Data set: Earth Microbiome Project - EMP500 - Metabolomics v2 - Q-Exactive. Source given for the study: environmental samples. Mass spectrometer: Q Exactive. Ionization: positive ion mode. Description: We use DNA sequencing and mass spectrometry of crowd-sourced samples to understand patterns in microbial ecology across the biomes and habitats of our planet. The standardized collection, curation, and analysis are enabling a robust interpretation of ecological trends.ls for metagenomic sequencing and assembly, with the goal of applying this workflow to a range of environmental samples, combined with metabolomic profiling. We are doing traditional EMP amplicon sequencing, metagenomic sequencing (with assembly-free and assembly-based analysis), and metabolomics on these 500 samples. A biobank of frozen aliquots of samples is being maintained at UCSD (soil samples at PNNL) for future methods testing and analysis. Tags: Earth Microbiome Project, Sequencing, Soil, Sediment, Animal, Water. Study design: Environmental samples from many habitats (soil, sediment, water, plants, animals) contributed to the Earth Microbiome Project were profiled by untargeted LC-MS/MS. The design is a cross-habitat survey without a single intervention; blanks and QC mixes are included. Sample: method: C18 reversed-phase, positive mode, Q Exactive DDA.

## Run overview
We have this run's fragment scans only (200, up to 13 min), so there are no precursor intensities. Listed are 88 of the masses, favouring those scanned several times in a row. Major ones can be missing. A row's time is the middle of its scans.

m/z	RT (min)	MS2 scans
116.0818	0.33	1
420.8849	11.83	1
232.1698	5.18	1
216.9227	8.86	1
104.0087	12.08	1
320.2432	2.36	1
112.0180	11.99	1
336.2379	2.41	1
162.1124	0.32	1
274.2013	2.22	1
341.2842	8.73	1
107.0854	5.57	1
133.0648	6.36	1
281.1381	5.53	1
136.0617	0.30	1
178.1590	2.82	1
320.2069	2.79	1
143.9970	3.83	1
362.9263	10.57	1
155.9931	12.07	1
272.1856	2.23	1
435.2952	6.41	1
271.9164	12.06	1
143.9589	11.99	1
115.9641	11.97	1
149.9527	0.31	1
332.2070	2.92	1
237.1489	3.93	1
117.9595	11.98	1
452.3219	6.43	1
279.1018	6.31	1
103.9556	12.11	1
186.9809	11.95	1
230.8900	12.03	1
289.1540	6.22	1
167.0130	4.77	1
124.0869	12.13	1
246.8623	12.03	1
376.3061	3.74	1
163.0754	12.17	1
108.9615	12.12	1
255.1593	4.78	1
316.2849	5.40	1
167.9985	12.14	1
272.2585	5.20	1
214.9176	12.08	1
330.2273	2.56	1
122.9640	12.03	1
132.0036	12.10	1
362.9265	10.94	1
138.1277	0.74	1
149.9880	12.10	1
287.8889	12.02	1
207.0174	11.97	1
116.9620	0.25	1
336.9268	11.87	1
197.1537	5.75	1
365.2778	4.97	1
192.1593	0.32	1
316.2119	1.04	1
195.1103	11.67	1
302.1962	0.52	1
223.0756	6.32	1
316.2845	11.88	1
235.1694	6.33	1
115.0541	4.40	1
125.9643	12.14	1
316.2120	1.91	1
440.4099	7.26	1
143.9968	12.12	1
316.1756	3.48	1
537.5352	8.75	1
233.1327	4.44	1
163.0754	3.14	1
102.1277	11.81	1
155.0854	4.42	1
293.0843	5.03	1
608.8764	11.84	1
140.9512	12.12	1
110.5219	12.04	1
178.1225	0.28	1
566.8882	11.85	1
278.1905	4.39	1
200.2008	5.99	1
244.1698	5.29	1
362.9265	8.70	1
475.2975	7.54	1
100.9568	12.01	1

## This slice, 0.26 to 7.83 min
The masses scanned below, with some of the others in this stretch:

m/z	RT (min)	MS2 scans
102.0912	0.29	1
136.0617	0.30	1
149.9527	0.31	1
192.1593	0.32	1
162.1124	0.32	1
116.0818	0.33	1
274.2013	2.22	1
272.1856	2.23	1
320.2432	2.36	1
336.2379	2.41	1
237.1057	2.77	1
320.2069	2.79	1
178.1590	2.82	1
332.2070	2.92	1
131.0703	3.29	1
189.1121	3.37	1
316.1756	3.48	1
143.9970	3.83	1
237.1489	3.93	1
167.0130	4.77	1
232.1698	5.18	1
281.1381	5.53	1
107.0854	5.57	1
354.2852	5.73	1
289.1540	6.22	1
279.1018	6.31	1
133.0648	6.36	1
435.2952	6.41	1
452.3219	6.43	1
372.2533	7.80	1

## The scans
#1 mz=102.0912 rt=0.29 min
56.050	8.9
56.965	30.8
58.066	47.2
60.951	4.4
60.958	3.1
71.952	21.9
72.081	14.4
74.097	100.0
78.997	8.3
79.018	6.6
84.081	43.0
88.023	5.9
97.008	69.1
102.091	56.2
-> The ion is C5H12NO+. May be an in-source fragment.
Fragment ions:
  102.091 C5H12NO+ precursor
  84.081 C5H10N+ loss of H2O
  74.097 C4H12N+ loss of CO
  72.081 C4H10N+ loss of CH2O
  58.066 C3H8N+ loss of C2H4O
  56.050 C3H6N+ loss of C2H6O

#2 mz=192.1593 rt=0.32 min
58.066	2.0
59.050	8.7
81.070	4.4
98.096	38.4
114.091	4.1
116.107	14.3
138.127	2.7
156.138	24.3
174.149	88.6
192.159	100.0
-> Level 2: Triisopropanolamine | C9H21NO3 | [M+H]+ | CC(O)CN(CC(C)O)CC(C)O.
Fragment ions:
  192.159 C9H22NO3+ precursor
  174.149 C9H20NO2+ loss of H2O
  156.138 C9H18NO+ loss of 2 H2O
  138.127 C9H16N+ loss of 3 H2O
  116.107 C6H14NO+ loss of C3H8O2
  114.091 C6H12NO+
  98.096 C6H12N+
  81.070 C6H9+
  59.050 C3H7O+ loss of C6H15NO2

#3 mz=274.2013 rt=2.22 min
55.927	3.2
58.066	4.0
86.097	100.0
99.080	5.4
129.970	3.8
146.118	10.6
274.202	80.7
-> The ion is C14H28NO4+. Class: Carboxylic acids and derivatives.
Fragment ions:
  274.202 C14H28NO4+ precursor
  146.118 C7H16NO2+ loss of C7H12O2
  99.080 C6H11O+ loss of C8H17NO3
  86.097 C5H12N+ loss of C9H16O4

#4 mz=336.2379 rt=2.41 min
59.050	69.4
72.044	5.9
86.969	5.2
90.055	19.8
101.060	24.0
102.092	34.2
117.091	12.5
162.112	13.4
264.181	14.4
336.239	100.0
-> The ion is best explained as C16H34NO6+.
Fragment ions:
  336.239 C16H34NO6+ precursor
  264.181 C12H26NO5+ loss of C4H8O
  162.112 C7H16NO3+ loss of C9H18O3
  117.091 C6H13O2+
  101.060 C5H9O2+
  59.050 C3H7O+

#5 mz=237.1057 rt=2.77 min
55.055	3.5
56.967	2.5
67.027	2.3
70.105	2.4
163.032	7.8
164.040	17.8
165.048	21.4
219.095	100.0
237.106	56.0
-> Ion C12H17N2OS+, likely [M+H]+ of C12H16N2OS; structure open. Class: Benzimidazoles.
Candidates for C12H16N2OS [M+H]+, with the chance of each:
  Cc1ccc2nc(SCC(C)(C)O)[nH]c2c1 21%
  2-methyl-1-(1-methylbenzimidazol-2-yl)sulfanylpropan-2-ol, Cn1c(SCC(C)(C)O)nc2ccccc21 9%
  not listed 70%
Fragment ions:
  237.106 C12H17N2OS+ precursor
  219.095 C12H15N2S+ loss of H2O
  165.048 C8H9N2S+ loss of C4H8O
  164.040 C8H8N2S+•
  163.032 C8H7N2S+ loss of C4H10O

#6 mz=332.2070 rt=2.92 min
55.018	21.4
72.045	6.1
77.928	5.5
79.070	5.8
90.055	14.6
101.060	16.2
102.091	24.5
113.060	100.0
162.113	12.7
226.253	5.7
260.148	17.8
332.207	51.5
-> Level 4: C16H30NO6+.
Fragment ions:
  332.207 C16H30NO6+ precursor
  260.148 C12H22NO5+ loss of C4H8O
  162.113 C7H16NO3+ loss of C9H14O3
  113.060 C6H9O2+
  102.091 C5H12NO+
  101.060 C5H9O2+
  90.055 C3H8NO2+
  72.045 C3H6NO+
  55.018 C3H3O+

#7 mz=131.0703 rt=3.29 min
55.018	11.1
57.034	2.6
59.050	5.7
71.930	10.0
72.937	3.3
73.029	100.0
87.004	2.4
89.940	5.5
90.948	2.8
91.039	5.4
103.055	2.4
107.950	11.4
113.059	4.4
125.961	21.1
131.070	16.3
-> The ion is C6H11O3+.
Fragment ions:
  131.070 C6H11O3+ precursor
  113.059 C6H9O2+ loss of H2O
  91.039 C3H7O3+ loss of C3H4
  73.029 C3H5O2+ loss of C3H6O
  59.050 C3H7O+ loss of C3H4O2
  55.018 C3H3O+ loss of C3H8O2

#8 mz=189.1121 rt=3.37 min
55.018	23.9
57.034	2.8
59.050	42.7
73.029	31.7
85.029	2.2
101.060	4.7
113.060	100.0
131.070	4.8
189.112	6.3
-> The ion is C9H17O4+.
Fragment ions:
  189.112 C9H17O4+ precursor
  131.070 C6H11O3+ loss of C3H6O
  113.060 C6H9O2+ loss of C3H8O2
  101.060 C5H9O2+ loss of C4H8O2
  73.029 C3H5O2+ loss of C6H12O2
  59.050 C3H7O+ loss of C6H10O3
  55.018 C3H3O+ loss of C6H14O3

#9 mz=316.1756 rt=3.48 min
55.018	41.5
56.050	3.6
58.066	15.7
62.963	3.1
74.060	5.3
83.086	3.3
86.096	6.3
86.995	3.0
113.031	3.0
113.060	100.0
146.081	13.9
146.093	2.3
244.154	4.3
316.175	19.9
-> Tentative composition C15H26NO6+.
Fragment ions:
  316.175 C15H26NO6+ precursor
  244.154 C12H22NO4+ loss of C3H4O2
  146.081 C6H12NO3+ loss of C9H14O3
  113.060 C6H9O2+
  86.096 C5H12N+
  74.060 C3H8NO+
  58.066 C3H8N+
  55.018 C3H3O+

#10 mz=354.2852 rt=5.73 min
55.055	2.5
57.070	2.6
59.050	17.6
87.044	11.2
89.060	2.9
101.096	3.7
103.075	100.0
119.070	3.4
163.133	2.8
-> Ion C17H40NO6+, likely [M+NH4]+ of C17H36O6; structure open. Class: Organooxygen compounds.
Candidates for C17H36O6 [M+NH4]+, with the chance of each:
  CCCCOCCOCCOCOCCOCCOCCCC 42%
  not listed 58%
Fragment ions:
  103.075 C5H11O2+
  87.044 C4H7O2+
  59.050 C3H7O+

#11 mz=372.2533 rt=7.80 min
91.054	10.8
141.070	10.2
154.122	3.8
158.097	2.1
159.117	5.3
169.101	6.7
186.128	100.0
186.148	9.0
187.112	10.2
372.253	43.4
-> Tentative composition C23H34NO3+.
Fragment ions:
  372.253 C23H34NO3+ precursor
  187.112 C13H15O+ loss of C10H19NO2
  186.128 C13H16N+ loss of C10H18O3
  169.101 C13H13+
  159.117 C12H15+
  141.070 C11H9+
  91.054 C7H7+

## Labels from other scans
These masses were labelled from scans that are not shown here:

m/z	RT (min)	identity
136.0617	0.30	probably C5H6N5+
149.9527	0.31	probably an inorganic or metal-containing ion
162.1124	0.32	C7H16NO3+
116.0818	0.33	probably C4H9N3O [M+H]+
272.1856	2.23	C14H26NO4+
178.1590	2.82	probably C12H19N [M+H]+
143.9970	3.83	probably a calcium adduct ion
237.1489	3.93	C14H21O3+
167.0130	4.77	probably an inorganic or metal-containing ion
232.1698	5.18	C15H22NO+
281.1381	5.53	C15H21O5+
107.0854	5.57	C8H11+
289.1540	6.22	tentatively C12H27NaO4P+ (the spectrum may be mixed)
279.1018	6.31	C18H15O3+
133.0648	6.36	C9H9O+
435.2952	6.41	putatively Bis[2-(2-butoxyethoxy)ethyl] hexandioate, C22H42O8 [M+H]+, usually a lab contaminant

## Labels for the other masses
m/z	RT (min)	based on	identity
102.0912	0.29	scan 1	C5H12NO+
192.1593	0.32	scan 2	putatively Triisopropanolamine, C9H21NO3 [M+H]+, usually a lab contaminant
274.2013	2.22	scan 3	C14H28NO4+
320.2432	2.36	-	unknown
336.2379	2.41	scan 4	C16H34NO6+
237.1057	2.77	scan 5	probably C12H16N2OS [M+H]+
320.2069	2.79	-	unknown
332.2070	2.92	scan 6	C16H30NO6+
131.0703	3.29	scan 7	C6H11O3+
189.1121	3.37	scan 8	C9H17O4+
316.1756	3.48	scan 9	tentatively C15H26NO6+
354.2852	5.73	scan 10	probably C17H36O6 [M+NH4]+
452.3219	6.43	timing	probably [M+NH4]+ of the molecule that gives 435.2952 (putatively Bis[2-(2-butoxyethoxy)ethyl] hexandioate), usually a lab contaminant
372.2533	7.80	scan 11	tentatively C23H34NO3+

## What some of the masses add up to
- At 6.41 min, 2 masses probably come from one molecule, putatively Bis[2-(2-butoxyethoxy)ethyl] hexandioate (C22H42O8), usually a lab contaminant: 435.2952 [M+H]+ and 452.3219 [M+NH4]+.